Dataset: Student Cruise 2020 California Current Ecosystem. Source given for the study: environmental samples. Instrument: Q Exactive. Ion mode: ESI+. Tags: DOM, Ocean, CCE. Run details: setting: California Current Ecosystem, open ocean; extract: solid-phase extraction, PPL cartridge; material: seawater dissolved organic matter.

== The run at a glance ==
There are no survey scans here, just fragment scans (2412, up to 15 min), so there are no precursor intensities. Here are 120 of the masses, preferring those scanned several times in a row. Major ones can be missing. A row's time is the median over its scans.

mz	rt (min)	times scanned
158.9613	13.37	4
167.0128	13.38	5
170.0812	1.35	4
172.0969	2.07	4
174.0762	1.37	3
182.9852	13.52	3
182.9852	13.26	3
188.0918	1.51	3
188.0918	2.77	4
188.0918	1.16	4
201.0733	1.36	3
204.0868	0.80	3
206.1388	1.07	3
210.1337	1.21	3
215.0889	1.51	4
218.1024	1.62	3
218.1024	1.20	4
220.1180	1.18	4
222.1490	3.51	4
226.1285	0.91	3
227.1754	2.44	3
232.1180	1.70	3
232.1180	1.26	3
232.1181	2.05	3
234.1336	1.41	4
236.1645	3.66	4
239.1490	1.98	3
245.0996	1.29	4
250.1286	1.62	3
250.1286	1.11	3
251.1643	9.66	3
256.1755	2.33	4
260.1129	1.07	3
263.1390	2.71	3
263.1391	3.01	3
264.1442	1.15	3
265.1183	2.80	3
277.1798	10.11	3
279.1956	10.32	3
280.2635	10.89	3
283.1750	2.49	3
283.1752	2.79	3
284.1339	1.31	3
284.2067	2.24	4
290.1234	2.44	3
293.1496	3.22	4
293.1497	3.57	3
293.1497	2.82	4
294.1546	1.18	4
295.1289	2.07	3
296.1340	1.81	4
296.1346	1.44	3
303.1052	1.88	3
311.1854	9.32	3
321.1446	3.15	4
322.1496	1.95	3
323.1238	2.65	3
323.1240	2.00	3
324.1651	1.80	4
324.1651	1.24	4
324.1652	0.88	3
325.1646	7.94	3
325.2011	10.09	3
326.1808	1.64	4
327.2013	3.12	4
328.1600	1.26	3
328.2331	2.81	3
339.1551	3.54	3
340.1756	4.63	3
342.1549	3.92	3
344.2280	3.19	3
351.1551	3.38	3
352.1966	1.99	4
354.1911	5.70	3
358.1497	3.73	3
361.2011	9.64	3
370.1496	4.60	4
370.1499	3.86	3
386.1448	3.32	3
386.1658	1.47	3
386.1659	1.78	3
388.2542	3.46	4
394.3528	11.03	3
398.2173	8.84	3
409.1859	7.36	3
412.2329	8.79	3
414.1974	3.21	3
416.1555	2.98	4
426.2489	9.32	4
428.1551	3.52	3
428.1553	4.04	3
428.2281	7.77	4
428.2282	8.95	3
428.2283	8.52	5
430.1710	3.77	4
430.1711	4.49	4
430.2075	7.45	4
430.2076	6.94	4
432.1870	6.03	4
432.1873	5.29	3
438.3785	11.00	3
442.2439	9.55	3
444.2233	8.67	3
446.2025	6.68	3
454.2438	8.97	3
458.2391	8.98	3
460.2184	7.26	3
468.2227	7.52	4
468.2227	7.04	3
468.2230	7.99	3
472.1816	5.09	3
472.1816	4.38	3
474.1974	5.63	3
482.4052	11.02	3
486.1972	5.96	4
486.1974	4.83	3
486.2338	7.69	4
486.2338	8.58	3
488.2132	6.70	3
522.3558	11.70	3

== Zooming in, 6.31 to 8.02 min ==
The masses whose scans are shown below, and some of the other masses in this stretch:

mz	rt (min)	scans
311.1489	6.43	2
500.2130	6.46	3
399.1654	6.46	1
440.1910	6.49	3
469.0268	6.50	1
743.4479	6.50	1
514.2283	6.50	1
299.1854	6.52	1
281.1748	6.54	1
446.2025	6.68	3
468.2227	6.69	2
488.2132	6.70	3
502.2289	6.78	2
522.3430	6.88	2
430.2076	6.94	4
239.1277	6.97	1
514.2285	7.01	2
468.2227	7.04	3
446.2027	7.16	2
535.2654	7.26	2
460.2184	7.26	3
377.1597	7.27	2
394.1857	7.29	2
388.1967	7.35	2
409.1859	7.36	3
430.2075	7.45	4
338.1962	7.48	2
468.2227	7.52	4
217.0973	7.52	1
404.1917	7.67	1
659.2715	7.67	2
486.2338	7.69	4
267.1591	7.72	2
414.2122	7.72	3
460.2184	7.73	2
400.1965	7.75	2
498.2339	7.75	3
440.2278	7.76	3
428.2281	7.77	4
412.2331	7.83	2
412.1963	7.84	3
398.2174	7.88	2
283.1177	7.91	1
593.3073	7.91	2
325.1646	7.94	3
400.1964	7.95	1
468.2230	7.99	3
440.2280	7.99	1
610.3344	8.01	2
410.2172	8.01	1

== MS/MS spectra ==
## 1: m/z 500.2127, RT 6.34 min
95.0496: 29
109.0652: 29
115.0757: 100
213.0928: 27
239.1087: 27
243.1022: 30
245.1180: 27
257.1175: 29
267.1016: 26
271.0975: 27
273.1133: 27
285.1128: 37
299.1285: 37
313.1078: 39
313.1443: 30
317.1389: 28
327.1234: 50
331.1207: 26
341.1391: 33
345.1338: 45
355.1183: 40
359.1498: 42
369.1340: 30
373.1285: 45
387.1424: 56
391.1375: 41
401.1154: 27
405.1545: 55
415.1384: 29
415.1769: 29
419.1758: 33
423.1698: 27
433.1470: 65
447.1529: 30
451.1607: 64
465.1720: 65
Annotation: The ion is C23H34NO11+. This scan alone may not settle the call.

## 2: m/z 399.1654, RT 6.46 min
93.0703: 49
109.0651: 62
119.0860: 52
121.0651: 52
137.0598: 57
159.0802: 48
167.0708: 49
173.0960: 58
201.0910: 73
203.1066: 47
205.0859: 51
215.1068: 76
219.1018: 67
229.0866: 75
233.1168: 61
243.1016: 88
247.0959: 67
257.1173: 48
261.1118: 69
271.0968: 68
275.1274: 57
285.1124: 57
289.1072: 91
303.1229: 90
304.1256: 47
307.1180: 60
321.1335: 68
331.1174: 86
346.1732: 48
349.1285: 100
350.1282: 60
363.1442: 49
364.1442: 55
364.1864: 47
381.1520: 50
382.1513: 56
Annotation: Likely formula C19H26O9 ([M+H]+, ion C19H27O9+). Confidence 0.89.
Peak formulas, by exact mass: 93.0703: C7H9+; 109.0651: C7H9O+; 119.0860: C9H11+; 121.0651: C8H9O+; 137.0598: C8H9O2+; 159.0802: C11H11O+; 167.0708: C9H11O3+; 173.0960: C12H13O+; 201.0910: C13H13O2+; 203.1066: C13H15O2+; 205.0859: C12H13O3+; 215.1068: C14H15O2+; 219.1018: C13H15O3+; 257.1173: C16H17O3+; 271.0968: C16H15O4+; 285.1124: C17H17O4+; 289.1072: C16H17O5+; 303.1229: C17H19O5+; 307.1180: C16H19O6+ (loss of C3H8O3); 321.1335: C17H21O6+ (loss of C2H6O3); 349.1285: C18H21O7+; 363.1442: C19H23O7+ (loss of 2 H2O)

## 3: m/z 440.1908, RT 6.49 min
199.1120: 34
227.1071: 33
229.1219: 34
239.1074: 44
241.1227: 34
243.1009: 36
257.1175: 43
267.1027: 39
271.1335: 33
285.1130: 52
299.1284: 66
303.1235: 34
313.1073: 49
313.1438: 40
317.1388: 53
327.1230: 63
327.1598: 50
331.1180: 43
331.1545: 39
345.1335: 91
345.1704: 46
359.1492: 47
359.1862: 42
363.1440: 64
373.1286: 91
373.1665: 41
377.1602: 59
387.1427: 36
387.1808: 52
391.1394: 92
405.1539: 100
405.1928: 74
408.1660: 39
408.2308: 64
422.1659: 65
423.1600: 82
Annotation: The ion is C21H30NO9+. Confidence 0.99.
Peak formulas, by exact mass: 199.1120: C14H15O+; 227.1071: C15H15O2+; 239.1074: C16H15O2+; 241.1227: C16H17O2+; 257.1175: C16H17O3+; 271.1335: C17H19O3+; 299.1284: C18H19O4+; 303.1235: C17H19O5+; 313.1073: C18H17O5+; 313.1438: C19H21O4+; 317.1388: C18H21O5+; 327.1230: C19H19O5+; 327.1598: C20H23O4+; 331.1180: C18H19O6+; 331.1545: C19H23O5+; 345.1335: C19H21O6+; 345.1704: C20H25O5+ (loss of CH5NO4); 359.1492: C20H23O6+; 363.1440: C19H23O7+ (loss of C2H7NO2); 373.1286: C20H21O7+; 377.1602: C20H25O7+ (loss of CH5NO2); 391.1394: C20H23O8+; 408.1660: C20H26NO8+ (loss of CH4O)

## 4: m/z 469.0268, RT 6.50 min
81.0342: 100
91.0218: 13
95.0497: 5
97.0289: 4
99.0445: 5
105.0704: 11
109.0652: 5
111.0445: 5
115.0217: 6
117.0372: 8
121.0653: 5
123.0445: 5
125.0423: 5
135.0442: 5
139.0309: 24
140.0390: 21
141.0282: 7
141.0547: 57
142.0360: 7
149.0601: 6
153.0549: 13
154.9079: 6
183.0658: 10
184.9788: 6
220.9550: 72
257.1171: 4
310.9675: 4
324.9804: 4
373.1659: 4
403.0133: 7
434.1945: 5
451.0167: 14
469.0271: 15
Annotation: Precursor loses H2O to 451.0167. By mass alone: 153.0549 C8H9O3+, 141.0547 C7H9O3+, 121.0653 C8H9O+, 111.0445 C6H7O2+, 109.0652 C7H9O+, 105.0704 C8H9+, 99.0445 C5H7O2+, 95.0497 C6H7O+, 81.0342 C5H5O+.

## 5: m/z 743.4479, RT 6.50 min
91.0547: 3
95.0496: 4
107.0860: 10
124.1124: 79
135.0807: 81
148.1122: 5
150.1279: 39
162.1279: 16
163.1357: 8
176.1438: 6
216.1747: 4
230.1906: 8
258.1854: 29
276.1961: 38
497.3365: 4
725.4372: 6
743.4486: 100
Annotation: Candidate ion formulas, none certain: C41H63N2O10+ 0.61. Top candidate: [M+H]+ of C41H62N2O10. Under C41H63N2O10+: peaks explained: 276.1961 C17H26NO2+, 258.1854 C17H24NO+, 230.1906 C16H24N+, 216.1747 C15H22N+, 176.1438 C12H18N+, 162.1279 C11H16N+, 150.1279 C10H16N+, 148.1122 C10H14N+, 135.0807 C9H11O+, 124.1124 C8H14N+, 107.0860 C8H11+, 95.0496 C6H7O+, 91.0547 C7H7+.

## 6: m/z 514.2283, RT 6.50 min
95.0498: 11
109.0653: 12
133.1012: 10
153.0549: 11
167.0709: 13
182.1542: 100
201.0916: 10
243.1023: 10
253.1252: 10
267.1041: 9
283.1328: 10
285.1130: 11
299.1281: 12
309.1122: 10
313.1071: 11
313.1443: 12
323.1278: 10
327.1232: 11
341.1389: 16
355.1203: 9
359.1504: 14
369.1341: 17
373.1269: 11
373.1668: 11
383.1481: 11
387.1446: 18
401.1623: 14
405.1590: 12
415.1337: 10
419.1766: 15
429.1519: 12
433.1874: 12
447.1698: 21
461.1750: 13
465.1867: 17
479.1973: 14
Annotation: Tentative composition C24H36NO11+. This scan alone may not settle the call.

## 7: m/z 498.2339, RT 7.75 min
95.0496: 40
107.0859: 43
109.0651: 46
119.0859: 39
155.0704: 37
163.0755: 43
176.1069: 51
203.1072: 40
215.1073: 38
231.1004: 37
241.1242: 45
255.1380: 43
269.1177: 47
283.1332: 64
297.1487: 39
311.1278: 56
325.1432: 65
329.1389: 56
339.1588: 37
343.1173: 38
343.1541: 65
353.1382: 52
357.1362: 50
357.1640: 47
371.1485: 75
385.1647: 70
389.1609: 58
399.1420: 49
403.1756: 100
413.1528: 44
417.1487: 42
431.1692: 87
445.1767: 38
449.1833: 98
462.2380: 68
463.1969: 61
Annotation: The ion is C24H36NO10+. Confidence 1.00.
Peak formulas, by exact mass: 95.0496: C6H7O+; 107.0859: C8H11+; 109.0651: C7H9O+; 119.0859: C9H11+; 155.0704: C8H11O3+; 163.0755: C10H11O2+; 176.1069: C11H14NO+; 203.1072: C13H15O2+; 215.1073: C14H15O2+; 255.1380: C17H19O2+; 269.1177: C17H17O3+; 385.1647: C22H25O6+; 389.1609: C21H25O7+; 403.1756: C22H27O7+; 449.1833: C23H29O9+; 463.1969: C24H31O9+ (loss of H2O + NH3)

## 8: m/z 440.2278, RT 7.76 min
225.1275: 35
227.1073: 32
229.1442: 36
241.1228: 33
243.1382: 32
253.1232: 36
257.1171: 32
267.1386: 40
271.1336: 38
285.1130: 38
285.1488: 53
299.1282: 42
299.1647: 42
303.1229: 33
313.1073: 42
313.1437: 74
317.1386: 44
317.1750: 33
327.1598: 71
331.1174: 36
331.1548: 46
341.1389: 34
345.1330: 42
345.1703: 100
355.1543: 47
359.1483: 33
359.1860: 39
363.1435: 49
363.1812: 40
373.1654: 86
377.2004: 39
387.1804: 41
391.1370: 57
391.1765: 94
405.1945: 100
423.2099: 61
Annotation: Likely formula C22H30O8 ([M+NH4]+, ion C22H34NO8+). Confidence 0.99.
Peak formulas, by exact mass: 225.1275: C16H17O+; 227.1073: C15H15O2+; 229.1442: C12H21O4+; 241.1228: C16H17O2+; 243.1382: C16H19O2+; 299.1647: C19H23O3+; 313.1437: C19H21O4+; 317.1750: C19H25O4+; 327.1598: C20H23O4+; 331.1548: C19H23O5+; 341.1389: C20H21O5+; 345.1703: C20H25O5+; 355.1543: C21H23O5+; 359.1860: C21H27O5+; 363.1812: C20H27O6+ (loss of C2H7NO2); 373.1654: C21H25O6+; 387.1804: C22H27O6+ (loss of 2 H2O + NH3); 391.1765: C21H27O7+

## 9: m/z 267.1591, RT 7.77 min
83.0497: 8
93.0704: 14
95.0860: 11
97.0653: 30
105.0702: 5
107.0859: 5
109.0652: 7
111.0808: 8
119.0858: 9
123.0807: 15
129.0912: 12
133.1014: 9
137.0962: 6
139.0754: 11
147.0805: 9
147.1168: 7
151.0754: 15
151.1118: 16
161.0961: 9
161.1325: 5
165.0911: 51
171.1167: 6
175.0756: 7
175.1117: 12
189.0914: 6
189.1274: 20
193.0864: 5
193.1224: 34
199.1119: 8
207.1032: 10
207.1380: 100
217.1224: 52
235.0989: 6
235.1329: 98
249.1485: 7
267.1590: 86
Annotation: The ion is C15H23O4+. Confidence 1.00.
Peak formulas, by exact mass: 83.0497: C5H7O+; 93.0704: C7H9+; 95.0860: C7H11+; 97.0653: C6H9O+; 105.0702: C8H9+; 107.0859: C8H11+; 109.0652: C7H9O+; 111.0808: C7H11O+; 119.0858: C9H11+; 123.0807: C8H11O+; 129.0912: C7H13O2+; 133.1014: C10H13+; 137.0962: C9H13O+; 139.0754: C8H11O2+; 147.0805: C10H11O+; 147.1168: C11H15+; 151.0754: C9H11O2+; 151.1118: C10H15O+; 161.0961: C11H13O+; 161.1325: C12H17+; 165.0911: C10H13O2+; 171.1167: C13H15+; 175.1117: C12H15O+ (loss of C3H8O3); 189.0914: C12H13O2+; 189.1274: C13H17O+ (loss of C2H6O3); 193.0864: C11H13O3+ (loss of C4H10O); 193.1224: C12H17O2+ (loss of C3H6O2); 199.1119: C14H15O+; 207.1032: C12H15O3+ (loss of C3H8O); 207.1380: C13H19O2+ (loss of C2H4O2); 217.1224: C14H17O2+; 235.1329: C14H19O3+ (loss of CH4O); 249.1485: C15H21O3+ (loss of H2O); 267.1590: precursor

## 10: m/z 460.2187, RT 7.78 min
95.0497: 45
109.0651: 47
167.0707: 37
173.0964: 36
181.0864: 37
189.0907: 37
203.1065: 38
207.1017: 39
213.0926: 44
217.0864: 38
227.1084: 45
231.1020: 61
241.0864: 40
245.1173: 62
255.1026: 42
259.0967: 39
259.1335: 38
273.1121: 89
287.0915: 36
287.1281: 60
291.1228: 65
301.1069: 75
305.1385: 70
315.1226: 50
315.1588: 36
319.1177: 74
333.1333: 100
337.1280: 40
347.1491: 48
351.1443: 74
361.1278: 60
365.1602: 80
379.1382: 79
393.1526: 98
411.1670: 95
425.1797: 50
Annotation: Likely formula C21H30O10 ([M+NH4]+, ion C21H34NO10+). Confidence 0.90.
Peak formulas, by exact mass: 95.0497: C6H7O+; 109.0651: C7H9O+; 167.0707: C9H11O3+; 173.0964: C12H13O+; 181.0864: C10H13O3+; 189.0907: C12H13O2+; 203.1065: C13H15O2+; 207.1017: C12H15O3+; 213.0926: C14H13O2+; 217.0864: C13H13O3+; 231.1020: C14H15O3+; 241.0864: C15H13O3+; 245.1173: C15H17O3+; 333.1333: C18H21O6+; 347.1491: C19H23O6+; 351.1443: C18H23O7+; 365.1602: C19H25O7+; 411.1670: C20H27O9+

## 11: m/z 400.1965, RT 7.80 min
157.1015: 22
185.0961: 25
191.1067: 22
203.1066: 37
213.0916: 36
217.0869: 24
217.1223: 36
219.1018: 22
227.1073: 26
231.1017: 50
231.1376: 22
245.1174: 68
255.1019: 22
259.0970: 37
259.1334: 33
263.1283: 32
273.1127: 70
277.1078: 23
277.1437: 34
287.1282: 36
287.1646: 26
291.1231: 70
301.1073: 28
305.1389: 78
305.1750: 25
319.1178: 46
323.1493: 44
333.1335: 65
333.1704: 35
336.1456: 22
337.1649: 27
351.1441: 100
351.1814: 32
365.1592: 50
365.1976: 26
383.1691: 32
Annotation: The ion is C19H30NO8+. Confidence 1.00.
Peak formulas, by exact mass: 157.1015: C12H13+; 185.0961: C13H13O+; 191.1067: C12H15O2+; 203.1066: C13H15O2+; 213.0916: C14H13O2+; 217.0869: C13H13O3+; 217.1223: C14H17O2+; 219.1018: C13H15O3+; 255.1019: C16H15O3+; 259.1334: C16H19O3+; 263.1283: C15H19O4+; 273.1127: C16H17O4+; 277.1437: C16H21O4+; 287.1282: C17H19O4+; 287.1646: C18H23O3+; 291.1231: C16H19O5+; 301.1073: C17H17O5+; 305.1389: C17H21O5+; 305.1750: C18H25O4+ (loss of CH5NO4); 319.1178: C17H19O6+; 323.1493: C17H23O6+ (loss of C2H7NO2); 333.1335: C18H21O6+; 336.1456: C17H22NO6+; 337.1649: C18H25O6+ (loss of CH5NO2); 351.1441: C18H23O7+

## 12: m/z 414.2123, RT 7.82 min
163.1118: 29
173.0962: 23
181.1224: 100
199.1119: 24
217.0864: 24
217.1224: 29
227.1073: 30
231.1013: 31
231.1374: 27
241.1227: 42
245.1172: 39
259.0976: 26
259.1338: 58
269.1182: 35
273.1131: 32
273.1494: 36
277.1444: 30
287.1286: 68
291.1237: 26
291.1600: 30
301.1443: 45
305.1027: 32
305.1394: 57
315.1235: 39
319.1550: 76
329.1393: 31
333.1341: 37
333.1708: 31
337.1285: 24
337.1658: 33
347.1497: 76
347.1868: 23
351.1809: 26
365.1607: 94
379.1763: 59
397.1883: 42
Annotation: Likely formula C20H28O8 ([M+NH4]+, ion C20H32NO8+). Confidence 0.96.
Peak formulas, by exact mass: 163.1118: C11H15O+; 173.0962: C12H13O+; 181.1224: C11H17O2+; 199.1119: C14H15O+; 217.0864: C13H13O3+; 217.1224: C14H17O2+; 227.1073: C15H15O2+; 269.1182: C17H17O3+; 273.1494: C17H21O3+; 277.1444: C16H21O4+; 287.1286: C17H19O4+; 291.1600: C17H23O4+; 301.1443: C18H21O4+; 305.1394: C17H21O5+; 315.1235: C18H19O5+; 319.1550: C18H23O5+; 329.1393: C19H21O5+; 333.1341: C18H21O6+; 333.1708: C19H25O5+; 337.1285: C17H21O7+; 337.1658: C18H25O6+ (loss of C2H7NO2); 347.1497: C19H23O6+; 351.1809: C19H27O6+ (loss of CH5NO2); 365.1607: C19H25O7+; 379.1763: C20H27O7+ (loss of H2O + NH3)

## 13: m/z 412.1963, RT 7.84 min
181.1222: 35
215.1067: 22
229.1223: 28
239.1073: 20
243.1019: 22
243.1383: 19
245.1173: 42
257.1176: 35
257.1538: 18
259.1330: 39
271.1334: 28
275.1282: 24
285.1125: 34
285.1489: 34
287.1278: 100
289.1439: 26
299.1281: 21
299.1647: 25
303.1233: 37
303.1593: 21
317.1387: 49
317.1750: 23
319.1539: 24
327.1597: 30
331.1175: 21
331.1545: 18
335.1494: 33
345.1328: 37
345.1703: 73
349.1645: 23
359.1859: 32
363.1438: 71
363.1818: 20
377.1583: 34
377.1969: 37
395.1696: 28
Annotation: Likely formula C20H26O8 ([M+NH4]+, ion C20H30NO8+). Confidence 0.95.
Peak formulas, by exact mass: 181.1222: C11H17O2+; 215.1067: C14H15O2+; 229.1223: C15H17O2+; 243.1383: C16H19O2+; 245.1173: C15H17O3+; 257.1538: C17H21O2+; 259.1330: C16H19O3+; 271.1334: C17H19O3+; 275.1282: C16H19O4+; 285.1125: C17H17O4+; 285.1489: C18H21O3+; 287.1278: C17H19O4+; 289.1439: C17H21O4+; 299.1281: C18H19O4+; 299.1647: C19H23O3+; 303.1233: C17H19O5+; 303.1593: C18H23O4+; 317.1387: C18H21O5+; 317.1750: C19H25O4+ (loss of CH5NO4); 331.1545: C19H23O5+; 335.1494: C18H23O6+ (loss of C2H7NO2)

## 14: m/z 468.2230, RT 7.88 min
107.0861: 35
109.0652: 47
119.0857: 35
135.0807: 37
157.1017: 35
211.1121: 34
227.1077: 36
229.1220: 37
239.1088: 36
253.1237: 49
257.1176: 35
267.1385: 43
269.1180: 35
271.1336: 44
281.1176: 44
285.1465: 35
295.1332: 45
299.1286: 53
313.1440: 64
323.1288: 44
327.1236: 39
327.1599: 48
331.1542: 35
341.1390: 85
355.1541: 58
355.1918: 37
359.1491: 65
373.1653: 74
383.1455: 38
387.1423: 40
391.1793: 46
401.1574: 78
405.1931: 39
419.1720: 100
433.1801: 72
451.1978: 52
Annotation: The ion is C23H34NO9+. Confidence 1.00.
Peak formulas, by exact mass: 107.0861: C8H11+; 109.0652: C7H9O+; 119.0857: C9H11+; 135.0807: C9H11O+; 157.1017: C12H13+; 211.1121: C15H15O+; 227.1077: C15H15O2+; 229.1220: C15H17O2+; 253.1237: C17H17O2+; 257.1176: C16H17O3+; 271.1336: C17H19O3+; 323.1288: C20H19O4+; 327.1599: C20H23O4+; 331.1542: C19H23O5+; 341.1390: C20H21O5+; 355.1541: C21H23O5+; 355.1918: C22H27O4+; 359.1491: C20H23O6+; 373.1653: C21H25O6+; 405.1931: C22H29O7+ (loss of CH5NO2); 419.1720: C22H27O8+; 451.1978: C23H31O9+ (loss of NH3)

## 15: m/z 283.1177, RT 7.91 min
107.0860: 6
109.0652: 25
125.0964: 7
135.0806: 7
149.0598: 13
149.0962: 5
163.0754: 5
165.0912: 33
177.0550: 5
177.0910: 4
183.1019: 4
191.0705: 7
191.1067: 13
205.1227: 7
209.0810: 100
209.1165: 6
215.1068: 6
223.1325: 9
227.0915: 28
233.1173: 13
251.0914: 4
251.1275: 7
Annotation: Likely formula C14H18O6 ([M+H]+, ion C14H19O6+). Confidence 0.98.
Peak formulas, by exact mass: 107.0860: C8H11+; 109.0652: C7H9O+; 125.0964: C8H13O+; 135.0806: C9H11O+; 149.0598: C9H9O2+; 149.0962: C10H13O+; 163.0754: C10H11O2+; 165.0912: C10H13O2+; 177.0550: C10H9O3+; 177.0910: C11H13O2+; 183.1019: C10H15O3+; 191.0705: C11H11O3+ (loss of C3H8O3); 191.1067: C12H15O2+ (loss of C2H4O4); 205.1227: C13H17O2+ (loss of CH2O4); 209.0810: C11H13O4+ (loss of C3H6O2); 227.0915: C11H15O5+ (loss of C3H4O); 251.0914: C13H15O5+ (loss of CH4O)

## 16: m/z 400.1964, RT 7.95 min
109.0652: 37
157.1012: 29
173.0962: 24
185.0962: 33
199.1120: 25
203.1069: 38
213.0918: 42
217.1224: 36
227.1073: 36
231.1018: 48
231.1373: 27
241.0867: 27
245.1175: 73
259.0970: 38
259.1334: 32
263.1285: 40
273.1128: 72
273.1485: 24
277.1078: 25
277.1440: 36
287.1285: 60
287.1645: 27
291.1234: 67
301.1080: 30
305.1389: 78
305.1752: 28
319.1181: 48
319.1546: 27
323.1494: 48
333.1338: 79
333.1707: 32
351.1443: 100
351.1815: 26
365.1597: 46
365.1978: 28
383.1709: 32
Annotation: Likely formula C19H26O8 ([M+NH4]+, ion C19H30NO8+). Confidence 0.98.
Peak formulas, by exact mass: 109.0652: C7H9O+; 157.1012: C12H13+; 173.0962: C12H13O+; 185.0962: C13H13O+; 199.1120: C14H15O+; 203.1069: C13H15O2+; 213.0918: C14H13O2+; 217.1224: C14H17O2+; 259.1334: C16H19O3+; 263.1285: C15H19O4+; 273.1128: C16H17O4+; 273.1485: C17H21O3+; 277.1440: C16H21O4+; 287.1285: C17H19O4+; 287.1645: C18H23O3+; 291.1234: C16H19O5+; 301.1080: C17H17O5+; 305.1389: C17H21O5+; 305.1752: C18H25O4+ (loss of CH5NO4); 319.1181: C17H19O6+; 319.1546: C18H23O5+; 323.1494: C17H23O6+ (loss of C2H7NO2); 333.1338: C18H21O6+; 351.1443: C18H23O7+; 365.1597: C19H25O7+ (loss of H2O + NH3); 383.1709: C19H27O8+ (loss of NH3)

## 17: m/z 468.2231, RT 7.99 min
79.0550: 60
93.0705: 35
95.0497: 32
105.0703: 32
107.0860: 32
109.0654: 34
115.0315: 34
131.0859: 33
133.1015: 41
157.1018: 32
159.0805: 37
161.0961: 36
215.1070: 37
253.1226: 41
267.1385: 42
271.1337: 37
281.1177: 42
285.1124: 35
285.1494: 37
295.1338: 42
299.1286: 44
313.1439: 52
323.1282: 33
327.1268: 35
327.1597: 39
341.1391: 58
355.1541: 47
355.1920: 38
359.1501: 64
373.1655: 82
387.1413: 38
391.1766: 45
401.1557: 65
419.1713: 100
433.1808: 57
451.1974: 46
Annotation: Likely formula C23H30O9 ([M+NH4]+, ion C23H34NO9+). Confidence 0.96.
Peak formulas, by exact mass: 79.0550: C6H7+; 93.0705: C7H9+; 95.0497: C6H7O+; 105.0703: C8H9+; 107.0860: C8H11+; 109.0654: C7H9O+; 131.0859: C10H11+; 133.1015: C10H13+; 157.1018: C12H13+; 159.0805: C11H11O+; 161.0961: C11H13O+; 215.1070: C14H15O2+; 253.1226: C17H17O2+; 271.1337: C17H19O3+; 285.1494: C18H21O3+; 323.1282: C20H19O4+; 327.1597: C20H23O4+; 341.1391: C20H21O5+; 355.1541: C21H23O5+; 355.1920: C22H27O4+; 359.1501: C20H23O6+; 373.1655: C21H25O6+; 391.1766: C21H27O7+ (loss of C2H7NO2); 419.1713: C22H27O8+; 451.1974: C23H31O9+ (loss of NH3)

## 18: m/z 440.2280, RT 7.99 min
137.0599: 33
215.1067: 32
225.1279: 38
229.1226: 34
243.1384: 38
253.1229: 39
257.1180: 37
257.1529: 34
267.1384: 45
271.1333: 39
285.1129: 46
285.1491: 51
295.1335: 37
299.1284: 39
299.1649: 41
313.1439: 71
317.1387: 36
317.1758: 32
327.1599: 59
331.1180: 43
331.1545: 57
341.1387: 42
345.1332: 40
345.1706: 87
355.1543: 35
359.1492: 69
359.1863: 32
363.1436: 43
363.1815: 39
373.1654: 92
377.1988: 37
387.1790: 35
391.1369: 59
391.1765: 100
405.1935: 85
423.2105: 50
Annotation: Likely formula C22H30O8 ([M+NH4]+, ion C22H34NO8+). Confidence 0.99.
Peak formulas, by exact mass: 137.0599: C8H9O2+; 215.1067: C14H15O2+; 225.1279: C16H17O+; 229.1226: C15H17O2+; 243.1384: C16H19O2+; 295.1335: C19H19O3+; 299.1649: C19H23O3+; 313.1439: C19H21O4+; 317.1758: C19H25O4+; 327.1599: C20H23O4+; 331.1545: C19H23O5+; 341.1387: C20H21O5+; 345.1706: C20H25O5+; 355.1543: C21H23O5+; 359.1492: C20H23O6+; 359.1863: C21H27O5+; 363.1815: C20H27O6+ (loss of C2H7NO2); 373.1654: C21H25O6+; 391.1765: C21H27O7+

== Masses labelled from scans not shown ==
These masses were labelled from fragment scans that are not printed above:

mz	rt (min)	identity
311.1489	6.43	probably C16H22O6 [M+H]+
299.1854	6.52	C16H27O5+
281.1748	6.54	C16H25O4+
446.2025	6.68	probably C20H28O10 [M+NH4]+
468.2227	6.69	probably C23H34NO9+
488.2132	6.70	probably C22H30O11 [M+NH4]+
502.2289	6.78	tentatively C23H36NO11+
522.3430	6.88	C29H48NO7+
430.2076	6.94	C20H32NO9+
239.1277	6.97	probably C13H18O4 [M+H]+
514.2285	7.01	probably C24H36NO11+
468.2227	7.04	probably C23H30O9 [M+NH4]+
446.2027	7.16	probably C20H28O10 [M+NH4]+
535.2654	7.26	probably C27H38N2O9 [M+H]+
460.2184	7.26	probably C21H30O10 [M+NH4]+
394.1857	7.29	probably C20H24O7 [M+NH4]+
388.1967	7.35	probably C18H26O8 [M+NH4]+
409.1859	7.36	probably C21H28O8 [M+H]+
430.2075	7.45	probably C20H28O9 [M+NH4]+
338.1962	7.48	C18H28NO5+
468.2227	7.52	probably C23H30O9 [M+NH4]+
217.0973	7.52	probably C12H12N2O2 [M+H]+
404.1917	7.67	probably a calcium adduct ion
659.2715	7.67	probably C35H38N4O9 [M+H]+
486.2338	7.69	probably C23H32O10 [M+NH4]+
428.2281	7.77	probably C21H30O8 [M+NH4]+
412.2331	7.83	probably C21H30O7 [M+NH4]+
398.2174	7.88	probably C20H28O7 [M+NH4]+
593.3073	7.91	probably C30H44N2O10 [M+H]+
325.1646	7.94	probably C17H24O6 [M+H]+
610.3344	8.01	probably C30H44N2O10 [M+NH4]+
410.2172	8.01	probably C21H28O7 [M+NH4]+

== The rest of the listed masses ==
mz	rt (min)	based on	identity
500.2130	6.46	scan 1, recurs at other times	probably C23H34NO11+ (perhaps background, or a peak's tail)
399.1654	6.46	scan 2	probably C19H26O9 [M+H]+
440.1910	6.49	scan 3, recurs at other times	C21H30NO9+ (perhaps background, or a peak's tail)
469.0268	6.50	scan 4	unassigned
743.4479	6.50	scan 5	unassigned
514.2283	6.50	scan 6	tentatively C24H36NO11+
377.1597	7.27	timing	probably [M+H]+ of the molecule that gives 394.1857 (C20H24O7)
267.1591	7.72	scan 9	C15H23O4+
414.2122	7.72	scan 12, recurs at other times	probably C20H28O8 [M+NH4]+ (perhaps background, or a peak's tail)
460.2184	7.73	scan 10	probably C21H30O10 [M+NH4]+
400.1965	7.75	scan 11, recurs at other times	C19H30NO8+ (perhaps background, or a peak's tail)
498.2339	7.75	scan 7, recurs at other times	C24H36NO10+ (perhaps background, or a peak's tail)
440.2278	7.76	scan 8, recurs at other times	probably C22H30O8 [M+NH4]+ (perhaps background, or a peak's tail)
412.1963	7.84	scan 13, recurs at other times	probably C20H26O8 [M+NH4]+ (perhaps background, or a peak's tail)
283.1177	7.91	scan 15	probably C14H18O6 [M+H]+
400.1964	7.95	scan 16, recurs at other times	probably C19H26O8 [M+NH4]+ (perhaps background, or a peak's tail)
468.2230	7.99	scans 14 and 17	probably C23H30O9 [M+NH4]+
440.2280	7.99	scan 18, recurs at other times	probably C22H30O8 [M+NH4]+ (perhaps background, or a peak's tail)

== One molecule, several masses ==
- At 7.29 min, 2 masses probably come from one molecule, C20H24O7: 394.1857 [M+NH4]+ and 377.1597 [M+H]+.